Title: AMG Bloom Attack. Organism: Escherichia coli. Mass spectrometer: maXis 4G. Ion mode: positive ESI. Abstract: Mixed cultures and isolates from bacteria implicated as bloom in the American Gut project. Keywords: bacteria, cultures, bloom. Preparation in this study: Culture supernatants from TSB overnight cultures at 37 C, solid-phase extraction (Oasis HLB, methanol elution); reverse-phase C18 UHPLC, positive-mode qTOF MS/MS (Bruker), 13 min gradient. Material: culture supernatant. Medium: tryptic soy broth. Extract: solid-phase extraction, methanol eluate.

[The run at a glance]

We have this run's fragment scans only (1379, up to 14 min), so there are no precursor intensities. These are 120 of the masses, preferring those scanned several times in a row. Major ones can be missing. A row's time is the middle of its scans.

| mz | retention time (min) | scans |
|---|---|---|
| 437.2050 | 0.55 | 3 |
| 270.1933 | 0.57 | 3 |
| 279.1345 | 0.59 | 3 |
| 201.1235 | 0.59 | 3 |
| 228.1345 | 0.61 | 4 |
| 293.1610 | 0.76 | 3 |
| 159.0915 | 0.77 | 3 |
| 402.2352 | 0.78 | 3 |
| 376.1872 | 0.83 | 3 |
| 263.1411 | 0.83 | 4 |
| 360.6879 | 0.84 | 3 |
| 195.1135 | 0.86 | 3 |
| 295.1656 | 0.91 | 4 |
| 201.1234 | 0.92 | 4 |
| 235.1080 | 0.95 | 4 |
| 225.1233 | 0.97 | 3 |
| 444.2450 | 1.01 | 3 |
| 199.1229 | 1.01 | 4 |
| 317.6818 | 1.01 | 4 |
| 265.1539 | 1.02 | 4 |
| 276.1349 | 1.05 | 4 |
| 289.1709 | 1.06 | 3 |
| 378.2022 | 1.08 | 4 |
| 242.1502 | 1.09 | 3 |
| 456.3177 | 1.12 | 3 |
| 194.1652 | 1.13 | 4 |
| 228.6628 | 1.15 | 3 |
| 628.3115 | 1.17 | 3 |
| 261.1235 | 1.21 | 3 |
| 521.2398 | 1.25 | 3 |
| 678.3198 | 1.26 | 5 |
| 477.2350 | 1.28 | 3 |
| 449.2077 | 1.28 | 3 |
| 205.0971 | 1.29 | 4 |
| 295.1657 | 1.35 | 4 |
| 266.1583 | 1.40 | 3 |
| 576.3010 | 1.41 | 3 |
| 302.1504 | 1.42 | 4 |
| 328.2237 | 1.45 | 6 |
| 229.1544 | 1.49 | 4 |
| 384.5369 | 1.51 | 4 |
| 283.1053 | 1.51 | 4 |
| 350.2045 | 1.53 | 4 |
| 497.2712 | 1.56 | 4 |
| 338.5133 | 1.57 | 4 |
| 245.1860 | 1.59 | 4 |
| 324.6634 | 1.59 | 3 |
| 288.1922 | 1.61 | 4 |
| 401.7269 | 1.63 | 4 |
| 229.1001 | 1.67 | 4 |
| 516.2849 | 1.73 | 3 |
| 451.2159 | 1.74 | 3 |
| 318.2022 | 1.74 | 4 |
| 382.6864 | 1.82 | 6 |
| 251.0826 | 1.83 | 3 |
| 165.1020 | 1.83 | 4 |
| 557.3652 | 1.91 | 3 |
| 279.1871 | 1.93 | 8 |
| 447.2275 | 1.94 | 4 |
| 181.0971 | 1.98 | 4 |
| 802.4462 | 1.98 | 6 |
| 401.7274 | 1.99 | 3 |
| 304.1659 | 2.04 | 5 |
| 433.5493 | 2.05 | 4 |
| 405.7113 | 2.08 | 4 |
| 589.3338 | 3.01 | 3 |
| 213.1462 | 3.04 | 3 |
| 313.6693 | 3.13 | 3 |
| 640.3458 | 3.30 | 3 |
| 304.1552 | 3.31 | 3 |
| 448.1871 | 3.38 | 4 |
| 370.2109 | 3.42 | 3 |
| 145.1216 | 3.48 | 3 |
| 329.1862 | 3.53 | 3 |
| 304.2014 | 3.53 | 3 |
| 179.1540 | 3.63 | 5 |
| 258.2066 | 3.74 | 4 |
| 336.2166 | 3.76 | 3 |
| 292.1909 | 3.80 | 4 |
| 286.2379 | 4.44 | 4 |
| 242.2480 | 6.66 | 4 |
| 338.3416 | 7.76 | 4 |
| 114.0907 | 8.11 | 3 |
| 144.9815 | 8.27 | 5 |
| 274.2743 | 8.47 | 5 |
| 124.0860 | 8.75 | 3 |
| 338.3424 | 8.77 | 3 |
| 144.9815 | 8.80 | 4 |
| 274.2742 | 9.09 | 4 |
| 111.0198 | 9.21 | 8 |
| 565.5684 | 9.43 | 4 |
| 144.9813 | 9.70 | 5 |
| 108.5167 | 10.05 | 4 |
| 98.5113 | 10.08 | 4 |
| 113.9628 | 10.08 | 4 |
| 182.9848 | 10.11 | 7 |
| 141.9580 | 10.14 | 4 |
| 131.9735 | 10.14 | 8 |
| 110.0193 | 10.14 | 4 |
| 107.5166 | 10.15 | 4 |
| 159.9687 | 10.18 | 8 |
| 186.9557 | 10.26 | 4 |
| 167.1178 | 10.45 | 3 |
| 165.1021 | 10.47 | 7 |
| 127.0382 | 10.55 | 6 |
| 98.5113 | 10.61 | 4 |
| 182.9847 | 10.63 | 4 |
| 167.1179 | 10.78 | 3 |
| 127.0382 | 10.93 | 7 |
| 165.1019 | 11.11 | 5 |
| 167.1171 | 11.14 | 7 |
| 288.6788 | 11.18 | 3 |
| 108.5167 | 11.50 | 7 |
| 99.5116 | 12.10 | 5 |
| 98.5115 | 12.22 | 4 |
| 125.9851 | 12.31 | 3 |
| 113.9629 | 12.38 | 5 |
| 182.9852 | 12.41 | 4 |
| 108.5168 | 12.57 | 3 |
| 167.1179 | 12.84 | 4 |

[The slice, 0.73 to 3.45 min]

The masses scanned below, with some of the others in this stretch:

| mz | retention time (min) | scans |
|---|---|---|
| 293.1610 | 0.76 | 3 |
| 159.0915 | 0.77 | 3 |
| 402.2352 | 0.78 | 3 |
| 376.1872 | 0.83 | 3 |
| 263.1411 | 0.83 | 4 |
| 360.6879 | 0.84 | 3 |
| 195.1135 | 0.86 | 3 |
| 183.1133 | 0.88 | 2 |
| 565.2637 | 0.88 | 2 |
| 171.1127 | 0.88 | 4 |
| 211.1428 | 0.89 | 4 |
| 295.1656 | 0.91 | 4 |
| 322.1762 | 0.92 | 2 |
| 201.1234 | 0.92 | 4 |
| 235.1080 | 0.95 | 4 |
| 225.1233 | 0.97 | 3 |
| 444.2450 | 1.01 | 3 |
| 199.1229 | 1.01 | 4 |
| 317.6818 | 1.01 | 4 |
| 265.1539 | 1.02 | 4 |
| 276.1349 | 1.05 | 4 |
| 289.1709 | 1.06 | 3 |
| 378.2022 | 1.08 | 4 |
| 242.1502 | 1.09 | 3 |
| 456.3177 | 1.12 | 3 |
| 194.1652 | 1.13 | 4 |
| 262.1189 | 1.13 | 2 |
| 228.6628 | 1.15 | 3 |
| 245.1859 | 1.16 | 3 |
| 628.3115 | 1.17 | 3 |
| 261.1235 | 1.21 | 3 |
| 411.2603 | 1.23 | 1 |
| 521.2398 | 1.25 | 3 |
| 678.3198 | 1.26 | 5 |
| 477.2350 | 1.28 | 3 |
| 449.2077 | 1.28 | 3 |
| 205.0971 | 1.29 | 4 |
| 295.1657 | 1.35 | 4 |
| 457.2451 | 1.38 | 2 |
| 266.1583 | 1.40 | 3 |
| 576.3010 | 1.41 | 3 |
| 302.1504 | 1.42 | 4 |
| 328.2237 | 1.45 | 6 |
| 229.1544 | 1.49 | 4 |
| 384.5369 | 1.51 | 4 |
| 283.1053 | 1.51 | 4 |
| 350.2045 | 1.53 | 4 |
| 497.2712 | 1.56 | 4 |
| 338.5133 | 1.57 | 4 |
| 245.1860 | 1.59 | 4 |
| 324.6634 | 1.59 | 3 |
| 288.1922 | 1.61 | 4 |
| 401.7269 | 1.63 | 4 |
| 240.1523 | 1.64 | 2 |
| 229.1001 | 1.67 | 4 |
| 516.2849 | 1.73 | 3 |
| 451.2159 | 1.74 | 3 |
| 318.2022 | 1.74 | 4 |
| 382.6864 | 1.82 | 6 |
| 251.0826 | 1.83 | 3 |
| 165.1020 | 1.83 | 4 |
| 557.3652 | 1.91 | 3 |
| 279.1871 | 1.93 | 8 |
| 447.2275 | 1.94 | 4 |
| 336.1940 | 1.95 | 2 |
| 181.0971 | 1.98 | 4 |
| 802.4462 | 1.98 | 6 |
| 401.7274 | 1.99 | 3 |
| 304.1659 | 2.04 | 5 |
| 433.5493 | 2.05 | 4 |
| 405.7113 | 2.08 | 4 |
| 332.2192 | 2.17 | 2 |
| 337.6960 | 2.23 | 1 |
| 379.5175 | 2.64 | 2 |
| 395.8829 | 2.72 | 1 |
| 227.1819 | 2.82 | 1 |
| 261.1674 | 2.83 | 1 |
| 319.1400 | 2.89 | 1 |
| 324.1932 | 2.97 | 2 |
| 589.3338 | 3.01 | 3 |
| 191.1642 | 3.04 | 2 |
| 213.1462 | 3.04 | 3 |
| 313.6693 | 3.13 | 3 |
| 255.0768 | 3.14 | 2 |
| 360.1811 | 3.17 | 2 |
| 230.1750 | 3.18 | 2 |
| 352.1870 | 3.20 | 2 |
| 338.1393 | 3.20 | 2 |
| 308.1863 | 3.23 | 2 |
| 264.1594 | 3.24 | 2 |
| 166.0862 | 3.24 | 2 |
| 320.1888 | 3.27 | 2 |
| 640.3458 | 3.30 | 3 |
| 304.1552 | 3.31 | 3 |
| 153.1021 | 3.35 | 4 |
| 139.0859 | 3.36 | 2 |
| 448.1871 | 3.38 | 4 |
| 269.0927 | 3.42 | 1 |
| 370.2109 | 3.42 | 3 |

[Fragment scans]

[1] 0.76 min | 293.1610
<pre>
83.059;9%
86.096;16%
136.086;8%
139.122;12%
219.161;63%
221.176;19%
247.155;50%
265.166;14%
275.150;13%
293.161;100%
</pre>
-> Composition C14H21N4O3+; not identified further. Likely class: Carboxylic acids and derivatives.
Assigned peaks: 293.161 = precursor; 275.150 = C14H19N4O2+ (H2O lost); 265.166 = C13H21N4O2+ (CO lost); 247.155 = C13H19N4O+ (CH2O2 lost); 221.176 = C12H21N4+ (C2O3 lost); 139.122 = C8H15N2+; 136.086 = C7H10N3+; 86.096 = C5H12N+; 83.059 = C4H7N2+
Chance of each structure for C14H20N4O3 [M+H]+: CC(C)CC1NC=CN(C(Cc2cnc[nH]2)C(=O)O)C1=O (in silico): 0.10; none of these: 0.90

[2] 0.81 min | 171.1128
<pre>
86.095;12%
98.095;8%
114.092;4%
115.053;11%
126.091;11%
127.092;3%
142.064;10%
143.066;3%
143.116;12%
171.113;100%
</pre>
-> Ion C8H15N2O2+, likely [M+H]+ of C8H14N2O2; structure open. Likely class: Carboxylic acids and derivatives. A better scan would help confirm this.
Assigned peaks: 171.113 = precursor; 143.116 = C7H15N2O+ (CO lost); 126.091 = C7H12NO+ (CH3NO lost); 114.092 = C6H12NO+ (C2H3NO lost); 98.095 = C6H12N+ (C2H3NO2 lost); 86.095 = C5H12N+ (C3H3NO2 lost)
Chance of each structure for C8H14N2O2 [M+H]+: 3-(2-methylpropyl)piperazine-2,5-dione, CC(C)CC1NC(=O)CNC1=O: 0.24; CCC(C)C1NC(=O)CNC1=O: 0.09; 2-methyl-5-propan-2-yl-2,5-dihydropyrazine-3,6-diol, CC1N=C(O)C(C(C)C)N=C1O: 0.06; none of these: 0.61

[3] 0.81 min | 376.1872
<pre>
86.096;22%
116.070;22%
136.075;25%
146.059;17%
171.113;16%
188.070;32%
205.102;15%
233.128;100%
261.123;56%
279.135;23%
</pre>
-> [M+H]+ of C19H25N3O5; a weak lead is Pro-Tyr-Pro, O=C(NC(Cc1ccc(O)cc1)C(=O)N1CCCC1C(=O)O)C1CCCN1 or something close to it.
Assigned peaks: 261.123 = C14H17N2O3+; 233.128 = C13H17N2O2+; 205.102 = C16H13+; 188.070 = C11H10NO2+; 171.113 = C8H15N2O2+; 146.059 = C9H8NO+; 136.075 = C8H10NO+; 116.070 = C5H10NO2+; 86.096 = C5H12N+
Chance of each structure for C19H25N3O5 [M+H]+: Pro-Tyr-Pro, O=C(NC(Cc1ccc(O)cc1)C(=O)N1CCCC1C(=O)O)C1CCCN1: 0.17; none of these: 0.83

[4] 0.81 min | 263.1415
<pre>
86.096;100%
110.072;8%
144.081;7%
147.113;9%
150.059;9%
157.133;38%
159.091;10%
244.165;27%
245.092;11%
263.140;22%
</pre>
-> Ion C11H23N2O3S+, likely [M+H]+ of C11H22N2O3S; structure open. Likely class: Carboxylic acids and derivatives. A better scan would help confirm this.
Assigned peaks: 263.140 = precursor; 159.091 = C10H11N2+; 157.133 = C8H17N2O+; 150.059 = C5H12NO2S+; 147.113 = C6H15N2O2+; 144.081 = C10H10N+; 86.096 = C5H12N+

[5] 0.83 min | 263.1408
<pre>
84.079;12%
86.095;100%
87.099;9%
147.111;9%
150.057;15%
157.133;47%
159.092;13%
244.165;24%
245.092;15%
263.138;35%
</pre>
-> Ion C11H23N2O3S+, likely [M+H]+ of C11H22N2O3S; structure open. A better scan would help confirm this.
Assigned peaks: 263.138 = precursor; 159.092 = C10H11N2+; 157.133 = C8H17N2O+; 150.057 = C5H12NO2S+; 147.111 = C6H15N2O2+; 86.095 = C5H12N+; 84.079 = C5H10N+

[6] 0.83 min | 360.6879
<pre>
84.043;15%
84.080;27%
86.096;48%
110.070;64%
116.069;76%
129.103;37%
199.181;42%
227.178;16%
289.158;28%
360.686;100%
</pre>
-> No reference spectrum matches. No confident formula. Small ions: 116.069 C5H10NO2+, 86.096 C5H12N+, 84.080 C5H10N+.

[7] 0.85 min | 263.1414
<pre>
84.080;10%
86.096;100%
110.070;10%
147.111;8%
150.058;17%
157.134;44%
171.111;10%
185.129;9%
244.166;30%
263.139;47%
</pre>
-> Ion C11H23N2O3S+, likely [M+H]+ of C11H22N2O3S; structure open. Likely class: Carboxylic acids and derivatives. A better scan would help confirm this.
Assigned peaks: 263.139 = precursor; 185.129 = C9H17N2O2+ (C2H6OS lost); 171.111 = C8H15N2O2+ (C3H8OS lost); 157.134 = C8H17N2O+; 150.058 = C5H12NO2S+; 147.111 = C6H15N2O2+; 86.096 = C5H12N+; 84.080 = C5H10N+

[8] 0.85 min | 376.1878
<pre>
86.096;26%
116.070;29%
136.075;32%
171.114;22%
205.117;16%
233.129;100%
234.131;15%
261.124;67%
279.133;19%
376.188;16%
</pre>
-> [M+H]+ of C19H25N3O5; a weak lead is Pro-Tyr-Pro, O=C(NC(Cc1ccc(O)cc1)C(=O)N1CCCC1C(=O)O)C1CCCN1 or something close to it.
Assigned peaks: 376.188 = precursor; 279.133 = C14H19N2O4+ (C5H7NO lost); 261.124 = C14H17N2O3+; 233.129 = C13H17N2O2+; 205.117 = C8H17N2O4+; 171.114 = C13H15+; 136.075 = C8H10NO+; 116.070 = C5H10NO2+; 86.096 = C5H12N+

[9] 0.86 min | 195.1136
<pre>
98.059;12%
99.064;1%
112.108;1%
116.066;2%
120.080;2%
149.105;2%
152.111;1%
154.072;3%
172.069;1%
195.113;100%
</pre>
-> Tentative composition C10H15N2O2+.
Assigned peaks: 195.113 = precursor; 120.080 = C8H10N+ (C2H5NO2 lost); 98.059 = C5H8NO+ (C5H7NO lost)

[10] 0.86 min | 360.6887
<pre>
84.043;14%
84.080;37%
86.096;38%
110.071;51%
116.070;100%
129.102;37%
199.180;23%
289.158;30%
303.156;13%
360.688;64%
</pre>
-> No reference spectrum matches. No confident formula. Small ions: 116.070 C5H10NO2+, 86.096 C5H12N+, 84.080 C5H10N+.

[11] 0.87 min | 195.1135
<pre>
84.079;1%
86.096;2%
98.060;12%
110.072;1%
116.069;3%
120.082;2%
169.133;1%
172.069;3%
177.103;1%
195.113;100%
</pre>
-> Tentative composition C10H15N2O2+.
Assigned peaks: 195.113 = precursor; 120.082 = C8H10N+ (C2H5NO2 lost); 116.069 = C5H10NO2+ (C5H5N lost); 98.060 = C5H8NO+ (C5H7NO lost); 86.096 = C5H12N+; 84.079 = C5H10N+

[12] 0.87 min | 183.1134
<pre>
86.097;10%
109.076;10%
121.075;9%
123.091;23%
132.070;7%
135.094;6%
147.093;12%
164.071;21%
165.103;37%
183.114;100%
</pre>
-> Composition C9H15N2O2+; not identified further. Likely class: Diazines. A better scan would help confirm this.
Assigned peaks: 183.114 = precursor; 165.103 = C9H13N2O+ (H2O lost); 123.091 = C7H11N2+ (C2H4O2 lost); 121.075 = C7H9N2+ (C2H6O2 lost); 109.076 = C6H9N2+ (C3H6O2 lost); 86.097 = C5H12N+ (C4H3NO2 lost)

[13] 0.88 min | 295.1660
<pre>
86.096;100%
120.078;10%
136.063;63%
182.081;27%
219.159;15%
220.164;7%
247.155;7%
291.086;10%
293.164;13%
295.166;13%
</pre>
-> [M+H]+ of C15H22N2O4; probably H-Leu-Tyr-OH, CC(C)CC(N)C(=O)NC(Cc1ccc(O)cc1)C(=O)O or a near isomer.
Assigned peaks: 182.081 = C9H12NO3+; 86.096 = C5H12N+
Chance of each structure for C15H22N2O4 [M+H]+: H-Leu-Tyr-OH, CC(C)CC(N)C(=O)NC(Cc1ccc(O)cc1)C(=O)O: 0.25; Ile-Tyr, CCC(C)C(N)C(=O)NC(Cc1ccc(O)cc1)C(=O)O: 0.13; none of these: 0.62

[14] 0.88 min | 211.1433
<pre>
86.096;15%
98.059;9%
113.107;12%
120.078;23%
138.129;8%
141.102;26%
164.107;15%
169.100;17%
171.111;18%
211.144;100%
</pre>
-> Ion C11H19N2O2+, likely [M+H]+ of C11H18N2O2; structure open. A better scan would help confirm this.
Assigned peaks: 211.144 = precursor; 171.111 = C8H15N2O2+ (C3H4 lost); 164.107 = C10H14NO+ (CH5NO lost); 141.102 = C7H13N2O+ (C4H6O lost); 113.107 = C6H13N2+ (C5H6O2 lost); 98.059 = C5H8NO+; 86.096 = C5H12N+
Chance of each structure for C11H18N2O2 [M+H]+: Cyclo(proline-leucine), CC(C)CC1NC(=O)C2CCCN2C1=O: 0.41; C=CCC1NC(=O)C(C(C)CC)NC1=O (in silico): 0.04; none of these: 0.55

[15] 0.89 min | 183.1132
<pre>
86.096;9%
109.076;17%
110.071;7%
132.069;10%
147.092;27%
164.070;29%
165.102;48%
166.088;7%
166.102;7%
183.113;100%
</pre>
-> Composition C9H15N2O2+; not identified further.
Assigned peaks: 183.113 = precursor; 165.102 = C9H13N2O+ (H2O lost); 147.092 = C9H11N2+ (2 H2O lost); 109.076 = C6H9N2+ (C3H6O2 lost); 86.096 = C5H12N+ (C4H3NO2 lost)

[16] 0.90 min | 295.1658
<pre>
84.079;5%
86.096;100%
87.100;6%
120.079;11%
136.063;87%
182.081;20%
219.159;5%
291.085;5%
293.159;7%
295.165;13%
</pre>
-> [M+H]+ of C15H22N2O4; probably H-Leu-Tyr-OH, CC(C)CC(N)C(=O)NC(Cc1ccc(O)cc1)C(=O)O or a near isomer. Likely class: Carboxylic acids and derivatives.
Assigned peaks: 182.081 = C9H12NO3+; 120.079 = C8H10N+; 86.096 = C5H12N+
Chance of each structure for C15H22N2O4 [M+H]+: H-Leu-Tyr-OH, CC(C)CC(N)C(=O)NC(Cc1ccc(O)cc1)C(=O)O: 0.25; Ile-Tyr, CCC(C)C(N)C(=O)NC(Cc1ccc(O)cc1)C(=O)O: 0.13; none of these: 0.62

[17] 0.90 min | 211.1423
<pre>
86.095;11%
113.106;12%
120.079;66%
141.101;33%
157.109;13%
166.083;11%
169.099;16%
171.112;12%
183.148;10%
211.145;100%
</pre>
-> Ion C11H19N2O2+, likely [M+H]+ of C11H18N2O2; structure open.
Assigned peaks: 211.145 = precursor; 183.148 = C10H19N2O+ (CO lost); 171.112 = C8H15N2O2+ (C3H4 lost); 141.101 = C7H13N2O+ (C4H6O lost); 120.079 = C8H10N+ (C3H9NO2 lost); 113.106 = C6H13N2+ (C5H6O2 lost); 86.095 = C5H12N+

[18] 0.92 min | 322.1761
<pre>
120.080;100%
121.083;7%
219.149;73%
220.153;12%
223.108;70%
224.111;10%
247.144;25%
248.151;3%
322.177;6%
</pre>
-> Composition C16H24N3O4+; not identified further. Possibly formed in the source.
Assigned peaks: 322.177 = precursor; 247.144 = C14H19N2O2+ (C2H5NO2 lost); 223.108 = C11H15N2O3+ (C5H9NO lost); 219.149 = C13H19N2O+; 120.080 = C8H10N+

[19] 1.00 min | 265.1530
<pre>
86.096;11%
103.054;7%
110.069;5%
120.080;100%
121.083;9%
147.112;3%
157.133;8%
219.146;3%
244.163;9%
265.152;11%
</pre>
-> Phenylalanylvaline, CC(C)C(NC(=O)C(N)Cc1ccccc1)C(=O)O or a close isomer (C14H20N2O3, [M+H]+). Likely class: Carboxylic acids and derivatives.
Assigned peaks: 265.152 = precursor; 157.133 = C8H17N2O+; 120.080 = C8H10N+; 103.054 = C8H7+; 86.096 = C5H12N+

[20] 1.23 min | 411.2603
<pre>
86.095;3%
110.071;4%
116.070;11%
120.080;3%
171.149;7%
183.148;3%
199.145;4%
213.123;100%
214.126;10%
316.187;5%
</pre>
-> [M+H]+ of C20H34N4O5; probably CC(C)C(N)C(=O)NC(C(=O)N1CCCC1C(=O)N1CCCC1C(=O)O)C(C)C or a near isomer. Likely class: Polypeptides.
Assigned peaks: 213.123 = C10H17N2O3+; 171.149 = C9H19N2O+; 116.070 = C5H10NO2+; 110.071 = C5H8N3+

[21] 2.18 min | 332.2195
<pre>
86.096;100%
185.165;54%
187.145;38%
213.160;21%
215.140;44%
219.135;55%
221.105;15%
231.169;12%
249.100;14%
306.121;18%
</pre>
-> Ion C15H30N3O5+, likely [M+H]+ of C15H29N3O5; structure open.
Assigned peaks: 231.169 = C11H23N2O3+; 213.160 = C11H21N2O2+; 187.145 = C9H19N2O2+; 185.165 = C10H21N2O+; 86.096 = C5H12N+

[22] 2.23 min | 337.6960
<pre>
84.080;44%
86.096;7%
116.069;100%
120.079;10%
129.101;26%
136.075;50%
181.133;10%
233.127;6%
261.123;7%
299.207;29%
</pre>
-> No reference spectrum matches. No confident formula. Small ions: 116.069 C5H10NO2+, 86.096 C5H12N+, 84.080 C5H10N+.

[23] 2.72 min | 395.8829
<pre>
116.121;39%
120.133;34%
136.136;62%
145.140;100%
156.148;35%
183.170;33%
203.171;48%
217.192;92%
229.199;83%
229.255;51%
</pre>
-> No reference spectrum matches. No confident formula.

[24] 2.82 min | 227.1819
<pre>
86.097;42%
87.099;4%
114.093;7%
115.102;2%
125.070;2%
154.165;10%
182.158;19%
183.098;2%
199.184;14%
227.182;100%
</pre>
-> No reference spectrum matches. No confident formula. Losses from the precursor: CO to 199.184, CH3NO to 182.158.

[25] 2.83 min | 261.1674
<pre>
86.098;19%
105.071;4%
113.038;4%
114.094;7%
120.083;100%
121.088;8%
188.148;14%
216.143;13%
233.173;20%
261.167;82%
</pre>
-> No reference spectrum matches. No confident formula. Losses from the precursor: CO to 233.173, CH3NO to 216.143.

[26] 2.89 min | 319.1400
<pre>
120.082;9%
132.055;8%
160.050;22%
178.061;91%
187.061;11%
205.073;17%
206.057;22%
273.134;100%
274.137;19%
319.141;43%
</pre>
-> Ion C15H19N4O4+, likely [M+H]+ of C15H18N4O4; structure open. Likely class: Carboxylic acids and derivatives.
Assigned peaks: 319.141 = precursor; 273.134 = C14H17N4O2+ (CH2O2 lost); 187.061 = C9H7N4O+; 178.061 = C8H8N3O2+; 160.050 = C8H6N3O+; 132.055 = C7H6N3+; 120.082 = C8H10N+

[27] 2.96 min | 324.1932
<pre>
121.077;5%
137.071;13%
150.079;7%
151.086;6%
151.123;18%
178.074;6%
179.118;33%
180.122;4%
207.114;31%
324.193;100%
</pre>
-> Ion C16H26N3O4+, likely [M+H]+ of C16H25N3O4; structure open. Likely class: Carboxylic acids and derivatives.
Assigned peaks: 324.193 = precursor; 207.114 = C11H15N2O2+; 179.118 = C10H15N2O+; 151.123 = C9H15N2+; 151.086 = C8H11N2O+; 137.071 = C7H9N2O+; 121.077 = C7H9N2+

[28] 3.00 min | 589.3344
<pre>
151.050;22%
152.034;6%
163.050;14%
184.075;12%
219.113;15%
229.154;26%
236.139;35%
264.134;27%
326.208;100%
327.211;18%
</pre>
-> Ion C29H45N6O7+, likely [M+H]+ of C29H44N6O7; structure open.
Assigned peaks: 264.134 = C13H18N3O3+; 236.139 = C12H18N3O2+; 229.154 = C11H21N2O3+; 219.113 = C12H15N2O2+; 184.075 = C12H10NO+; 163.050 = C8H7N2O2+; 152.034 = C7H6NO3+; 151.050 = C7H7N2O2+

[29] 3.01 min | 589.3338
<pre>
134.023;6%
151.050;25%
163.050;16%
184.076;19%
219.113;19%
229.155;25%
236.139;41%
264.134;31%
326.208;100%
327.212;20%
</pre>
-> Ion C29H45N6O7+, likely [M+H]+ of C29H44N6O7; structure open.
Assigned peaks: 264.134 = C13H18N3O3+; 236.139 = C12H18N3O2+; 229.155 = C11H21N2O3+; 219.113 = C12H15N2O2+; 184.076 = C12H10NO+; 163.050 = C8H7N2O2+; 151.050 = C7H7N2O2+; 134.023 = C7H4NO2+

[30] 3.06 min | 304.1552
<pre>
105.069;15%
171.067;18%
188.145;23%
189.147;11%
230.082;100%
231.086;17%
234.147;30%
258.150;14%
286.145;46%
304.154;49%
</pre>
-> Ion C17H22NO4+, likely [M+H]+ of C17H21NO4; structure open.
Assigned peaks: 304.154 = precursor; 286.145 = C17H20NO3+ (H2O lost); 234.147 = C14H20NO2+ (C3H2O2 lost); 230.082 = C13H12NO3+ (C4H10O lost); 105.069 = C8H9+

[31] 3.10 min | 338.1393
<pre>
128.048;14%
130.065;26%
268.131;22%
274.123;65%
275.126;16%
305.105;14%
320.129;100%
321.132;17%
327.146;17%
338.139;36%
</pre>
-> Composition C20H20NO4+; not identified further.
Assigned peaks: 338.139 = precursor; 320.129 = C20H18NO3+ (H2O lost); 274.123 = C19H16NO+ (CH2O2 + H2O lost); 268.131 = C17H18NO2+ (C3H2O2 lost); 130.065 = C9H8N+; 128.048 = C9H6N+

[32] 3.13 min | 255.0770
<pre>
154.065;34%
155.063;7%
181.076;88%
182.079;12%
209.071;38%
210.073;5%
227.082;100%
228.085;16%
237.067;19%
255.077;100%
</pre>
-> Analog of 11-Hydroxycanthin-6-one (O=c1cccc2c1c1cc[nH]c3ccc(=O)n2c31); mass difference +18.0106, +H2O. That gives C14H11N2O3+. The link is tentative.
Assigned peaks: 255.077 = precursor; 237.067 = C14H9N2O2+ (H2O lost); 227.082 = C13H11N2O2+ (CO lost); 209.071 = C13H9N2O+ (CH2O2 lost); 181.076 = C12H9N2+ (C2H2O3 lost); 154.065 = C11H8N+

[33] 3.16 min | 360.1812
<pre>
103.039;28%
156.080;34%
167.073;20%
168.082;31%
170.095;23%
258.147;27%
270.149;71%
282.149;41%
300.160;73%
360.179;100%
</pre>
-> Ion C20H26NO5+, likely [M+H]+ of C20H25NO5; structure open.
Assigned peaks: 360.179 = precursor; 300.160 = C18H22NO3+ (C2H4O2 lost); 282.149 = C18H20NO2+ (C2H6O3 lost); 270.149 = C17H20NO2+ (C3H6O3 lost); 258.147 = C16H20NO2+; 170.095 = C12H12N+; 168.082 = C12H10N+; 156.080 = C11H10N+; 103.039 = C4H7O3+

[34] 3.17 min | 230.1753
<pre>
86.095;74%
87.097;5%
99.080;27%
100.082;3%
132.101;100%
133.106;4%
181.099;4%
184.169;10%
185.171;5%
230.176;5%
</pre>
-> Ion C12H24NO3+, likely [M+H]+ of C12H23NO3; structure open.
Assigned peaks: 230.176 = precursor; 184.169 = C11H22NO+ (CH2O2 lost); 132.101 = C6H14NO2+ (C6H10O lost); 99.080 = C6H11O+; 86.095 = C5H12N+

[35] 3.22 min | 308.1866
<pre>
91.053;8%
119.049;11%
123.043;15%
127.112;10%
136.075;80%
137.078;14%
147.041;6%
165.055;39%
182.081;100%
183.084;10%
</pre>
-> Level 2: Tyr-C8:0 | C17H25NO4 | [M+H]+ | CCCCCCCC(=O)NC(Cc1ccc(O)cc1)C(=O)O Regioisomers cannot be ruled out by MS2. Belongs to Organic acids and derivatives > Carboxylic acids and derivatives.
Assigned peaks: 182.081 = C9H12NO3+ (piece *NC(Cc1ccc(O)cc1)C(=O)O); 165.055 = C9H9O3+ (piece *C(Cc1ccc(O)cc1)C(=O)O); 136.075 = C8H10NO+ tyrosine immonium; 127.112 = C8H15O+ (piece *C(=O)CCCCCCC); 123.043 = C7H7O2+; 119.049 = C8H7O+; 91.053 = C7H7+ benzyl/tropylium

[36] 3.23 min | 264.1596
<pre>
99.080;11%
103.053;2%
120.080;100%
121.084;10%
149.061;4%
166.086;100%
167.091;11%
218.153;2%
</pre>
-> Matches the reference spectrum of Phe-C6:0. Formula C15H21NO3, ion [M+H]+, structure CCCCCC(=O)NC(Cc1ccccc1)C(=O)O.
Assigned peaks: 218.153 = C14H20NO+ (CH2O2 lost); 166.086 = C9H12NO2+ (piece *NC(Cc1ccccc1)C(=O)O); 120.080 = C8H10N+ phenylalanine immonium; 103.053 = C8H7+; 99.080 = C6H11O+ (piece *C(=O)CCCCC)

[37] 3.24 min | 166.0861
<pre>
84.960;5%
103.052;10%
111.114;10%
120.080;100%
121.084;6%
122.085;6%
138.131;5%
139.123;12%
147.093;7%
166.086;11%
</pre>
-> Composition C9H12NO2+; not identified further.
Assigned peaks: 166.086 = precursor; 120.080 = C8H10N+ (CH2O2 lost); 103.052 = C8H7+ (CH5NO2 lost)
Chance of each structure: Cinnamic acid, O=C(O)C=Cc1ccccc1 as [M+NH4]+: 0.22; Phenylalanine, NC(Cc1ccccc1)C(=O)O as [M+H]+: 0.10; none of these: 0.68

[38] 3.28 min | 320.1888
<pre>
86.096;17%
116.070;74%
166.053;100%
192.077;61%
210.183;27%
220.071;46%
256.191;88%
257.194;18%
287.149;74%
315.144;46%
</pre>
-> Ion C15H30NO4S+, likely [M+H]+ of C15H29NO4S; structure open.
Assigned peaks: 256.191 = C14H26NO3+ (CH4OS lost); 210.183 = C13H24NO+; 166.053 = C5H12NO3S+; 116.070 = C5H10NO2+; 86.096 = C5H12N+
Chance of each structure for C15H29NO4S [M+H]+: 2-(decanoylamino)-4-methylsulfinylbutanoic acid, CCCCCCCCCC(=O)NC(CCS(C)=O)C(=O)O (in silico): 0.16; none of these: 0.84

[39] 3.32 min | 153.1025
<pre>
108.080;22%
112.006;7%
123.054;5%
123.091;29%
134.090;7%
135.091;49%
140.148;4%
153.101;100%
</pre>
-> Ion C8H13N2O+, likely [M+H]+ of C8H12N2O; structure open.
Assigned peaks: 153.101 = precursor; 135.091 = C8H11N2+ (H2O lost); 123.091 = C7H11N2+ (CH2O lost); 123.054 = C6H7N2O+ (C2H6 lost); 108.080 = C7H10N+ (CH3NO lost)
Chance of each structure for C8H12N2O [M+H]+: [1-(5-methyl-1H-imidazol-2-yl)cyclopropyl]methanol, Cc1cnc(C2(CO)CC2)[nH]1: 0.12; CCc1cncc(CCO)n1 (in silico): 0.05; CCc1cnc(CCO)cn1 (in silico): 0.03; Cc1cnc(CCO)c(C)n1 (in silico): 0.03; none of these: 0.77

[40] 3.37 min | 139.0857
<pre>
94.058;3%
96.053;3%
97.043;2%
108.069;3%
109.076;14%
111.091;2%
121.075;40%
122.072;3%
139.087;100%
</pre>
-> Ion C7H11N2O+, likely [M+H]+ of C7H10N2O; structure open.
Assigned peaks: 139.087 = precursor; 121.075 = C7H9N2+ (H2O lost); 111.091 = C6H11N2+ (CO lost); 109.076 = C6H9N2+ (CH2O lost)
Chance of each structure for C7H10N2O [M+H]+: 2-(3-methylpyrazin-2-yl)ethanol, Cc1nccnc1CCO: 0.23; 2-(6-methylpyrazin-2-yl)ethanol, Cc1cncc(CCO)n1: 0.21; 2-(5-methylpyrazin-2-yl)ethanol, Cc1cnc(CCO)cn1: 0.05; 3-(2-methyl-1H-imidazol-5-yl)prop-2-en-1-ol, Cc1ncc(C=CCO)[nH]1: 0.03; none of these: 0.48

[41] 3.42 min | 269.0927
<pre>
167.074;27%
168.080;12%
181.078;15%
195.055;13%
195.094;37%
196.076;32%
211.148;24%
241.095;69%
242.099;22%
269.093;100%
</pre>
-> Tentative composition C15H13N2O3+.

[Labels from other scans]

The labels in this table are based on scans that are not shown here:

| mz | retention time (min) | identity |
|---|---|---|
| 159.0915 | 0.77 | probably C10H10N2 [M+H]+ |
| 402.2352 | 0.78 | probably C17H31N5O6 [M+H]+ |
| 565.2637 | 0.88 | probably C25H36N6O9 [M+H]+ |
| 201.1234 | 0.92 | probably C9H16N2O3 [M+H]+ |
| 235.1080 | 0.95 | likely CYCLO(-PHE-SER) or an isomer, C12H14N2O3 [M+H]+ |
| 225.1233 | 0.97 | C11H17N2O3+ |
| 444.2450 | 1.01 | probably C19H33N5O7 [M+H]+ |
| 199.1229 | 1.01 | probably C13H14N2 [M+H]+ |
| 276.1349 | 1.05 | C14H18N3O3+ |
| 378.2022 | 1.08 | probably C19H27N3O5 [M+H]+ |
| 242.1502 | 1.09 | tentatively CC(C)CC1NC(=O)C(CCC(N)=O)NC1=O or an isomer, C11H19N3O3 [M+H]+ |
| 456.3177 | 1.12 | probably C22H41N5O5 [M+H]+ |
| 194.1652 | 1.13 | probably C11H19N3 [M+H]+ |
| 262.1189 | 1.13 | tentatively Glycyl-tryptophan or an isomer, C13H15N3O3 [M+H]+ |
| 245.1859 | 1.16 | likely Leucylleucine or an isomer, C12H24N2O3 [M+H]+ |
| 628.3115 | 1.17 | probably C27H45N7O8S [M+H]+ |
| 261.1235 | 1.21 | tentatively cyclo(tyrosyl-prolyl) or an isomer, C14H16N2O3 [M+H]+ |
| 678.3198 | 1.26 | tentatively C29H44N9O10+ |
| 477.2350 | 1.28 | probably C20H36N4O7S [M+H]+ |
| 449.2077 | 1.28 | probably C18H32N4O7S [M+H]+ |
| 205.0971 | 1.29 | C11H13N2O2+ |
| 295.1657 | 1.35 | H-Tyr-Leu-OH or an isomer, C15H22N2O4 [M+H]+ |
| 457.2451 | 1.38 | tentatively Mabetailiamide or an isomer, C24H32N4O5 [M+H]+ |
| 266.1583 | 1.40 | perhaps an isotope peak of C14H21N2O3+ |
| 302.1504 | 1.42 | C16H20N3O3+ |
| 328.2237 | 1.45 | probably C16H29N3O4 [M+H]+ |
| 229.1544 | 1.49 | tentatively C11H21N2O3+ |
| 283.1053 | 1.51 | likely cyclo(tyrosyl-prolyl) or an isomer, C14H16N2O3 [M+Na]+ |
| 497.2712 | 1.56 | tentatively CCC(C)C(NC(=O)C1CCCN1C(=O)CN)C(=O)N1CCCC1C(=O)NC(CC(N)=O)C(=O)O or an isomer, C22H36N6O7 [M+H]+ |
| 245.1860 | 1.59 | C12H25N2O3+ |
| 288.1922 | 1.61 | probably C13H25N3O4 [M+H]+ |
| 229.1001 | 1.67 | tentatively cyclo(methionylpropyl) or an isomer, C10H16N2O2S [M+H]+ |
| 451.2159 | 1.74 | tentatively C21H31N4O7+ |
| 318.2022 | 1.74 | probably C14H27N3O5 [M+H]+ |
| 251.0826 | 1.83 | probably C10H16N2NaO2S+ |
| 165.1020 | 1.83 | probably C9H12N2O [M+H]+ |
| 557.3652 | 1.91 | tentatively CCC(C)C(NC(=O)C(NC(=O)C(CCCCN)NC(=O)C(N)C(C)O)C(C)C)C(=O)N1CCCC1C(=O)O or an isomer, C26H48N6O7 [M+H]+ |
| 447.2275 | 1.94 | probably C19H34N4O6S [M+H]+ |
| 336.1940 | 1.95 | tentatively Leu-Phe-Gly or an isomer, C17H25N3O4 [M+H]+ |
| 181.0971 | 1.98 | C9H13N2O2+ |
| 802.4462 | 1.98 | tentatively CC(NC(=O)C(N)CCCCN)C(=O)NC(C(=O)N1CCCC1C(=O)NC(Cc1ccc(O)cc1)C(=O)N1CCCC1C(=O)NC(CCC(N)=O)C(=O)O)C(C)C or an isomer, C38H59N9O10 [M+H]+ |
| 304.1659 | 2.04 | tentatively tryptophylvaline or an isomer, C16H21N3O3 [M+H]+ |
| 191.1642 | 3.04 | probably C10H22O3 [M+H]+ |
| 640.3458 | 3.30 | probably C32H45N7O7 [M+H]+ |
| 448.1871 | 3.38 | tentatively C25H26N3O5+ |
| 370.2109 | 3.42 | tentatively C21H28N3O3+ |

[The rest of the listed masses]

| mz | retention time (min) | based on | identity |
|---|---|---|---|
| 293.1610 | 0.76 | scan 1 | C14H21N4O3+ |
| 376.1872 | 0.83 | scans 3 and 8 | tentatively Pro-Tyr-Pro or an isomer, C19H25N3O5 [M+H]+ |
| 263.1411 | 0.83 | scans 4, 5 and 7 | probably C11H22N2O3S [M+H]+ |
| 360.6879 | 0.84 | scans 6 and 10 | unassigned |
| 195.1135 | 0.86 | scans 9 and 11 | tentatively C10H15N2O2+ |
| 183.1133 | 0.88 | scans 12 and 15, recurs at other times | probably C9H15N2O2+ (perhaps background, or a peak's tail) |
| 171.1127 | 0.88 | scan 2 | probably C8H14N2O2 [M+H]+ |
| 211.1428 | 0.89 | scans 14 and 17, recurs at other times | probably C11H18N2O2 [M+H]+ (perhaps background, or a peak's tail) |
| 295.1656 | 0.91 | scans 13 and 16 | likely H-Leu-Tyr-OH or an isomer, C15H22N2O4 [M+H]+ |
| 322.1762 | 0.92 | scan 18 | C16H24N3O4+ |
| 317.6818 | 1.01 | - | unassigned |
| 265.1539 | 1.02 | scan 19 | Phenylalanylvaline or an isomer, C14H20N2O3 [M+H]+ |
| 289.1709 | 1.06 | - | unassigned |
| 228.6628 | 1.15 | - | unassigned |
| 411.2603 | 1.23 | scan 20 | likely CC(C)C(N)C(=O)NC(C(=O)N1CCCC1C(=O)N1CCCC1C(=O)O)C(C)C or an isomer, C20H34N4O5 [M+H]+ |
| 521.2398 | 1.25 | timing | probably [2M+H]+ of the molecule that gives 261.1235 (tentatively cyclo(tyrosyl-prolyl) or an isomer) |
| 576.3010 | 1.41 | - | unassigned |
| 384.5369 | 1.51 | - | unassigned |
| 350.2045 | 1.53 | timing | probably [M+Na]+ of the molecule that gives 328.2237 (C16H29N3O4) |
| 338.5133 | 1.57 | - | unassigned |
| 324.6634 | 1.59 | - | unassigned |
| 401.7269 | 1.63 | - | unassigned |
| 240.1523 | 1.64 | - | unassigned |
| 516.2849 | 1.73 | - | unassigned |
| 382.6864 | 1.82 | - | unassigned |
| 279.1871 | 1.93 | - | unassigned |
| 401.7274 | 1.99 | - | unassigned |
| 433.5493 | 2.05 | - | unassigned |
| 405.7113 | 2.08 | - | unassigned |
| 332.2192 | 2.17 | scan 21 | probably C15H29N3O5 [M+H]+ |
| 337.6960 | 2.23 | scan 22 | unassigned |
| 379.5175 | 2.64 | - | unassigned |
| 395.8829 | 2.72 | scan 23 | unassigned |
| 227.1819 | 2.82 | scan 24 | unassigned |
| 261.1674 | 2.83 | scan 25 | unassigned |
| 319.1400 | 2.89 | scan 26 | probably C15H18N4O4 [M+H]+ |
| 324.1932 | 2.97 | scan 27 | probably C16H25N3O4 [M+H]+ |
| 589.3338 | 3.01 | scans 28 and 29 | probably C29H44N6O7 [M+H]+ |
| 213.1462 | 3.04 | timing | probably [M+Na]+ of the molecule that gives 191.1642 (C10H22O3) |
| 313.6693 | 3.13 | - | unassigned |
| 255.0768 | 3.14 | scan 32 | C14H11N2O3+ |
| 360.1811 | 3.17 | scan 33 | probably C20H25NO5 [M+H]+ |
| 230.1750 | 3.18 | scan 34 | probably C12H23NO3 [M+H]+ |
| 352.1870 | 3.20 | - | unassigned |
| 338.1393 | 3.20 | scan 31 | C20H20NO4+ |
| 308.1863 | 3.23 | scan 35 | putatively Tyr-C8:0, C17H25NO4 [M+H]+ |
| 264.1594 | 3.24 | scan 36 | putatively Phe-C6:0, C15H21NO3 [M+H]+ |
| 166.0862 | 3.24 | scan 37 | C9H12NO2+ |
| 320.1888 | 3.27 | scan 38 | probably C15H29NO4S [M+H]+ |
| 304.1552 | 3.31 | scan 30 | probably C17H21NO4 [M+H]+ |
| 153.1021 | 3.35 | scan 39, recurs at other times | probably C8H12N2O [M+H]+ (perhaps background, or a peak's tail) |
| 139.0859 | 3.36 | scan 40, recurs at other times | probably C7H10N2O [M+H]+ (perhaps background, or a peak's tail) |
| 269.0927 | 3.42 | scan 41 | tentatively C15H13N2O3+ |

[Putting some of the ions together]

- At 1.21 min, 2 masses probably come from one molecule, tentatively cyclo(tyrosyl-prolyl) or an isomer (C14H16N2O3): 261.1235 [M+H]+ and 521.2398 [2M+H]+.
- At 1.45 min, 2 masses probably come from one molecule, C16H29N3O4: 328.2237 [M+H]+ and 350.2045 [M+Na]+.
- At 3.04 min, 2 masses probably come from one molecule, C10H22O3: 191.1642 [M+H]+ and 213.1462 [M+Na]+.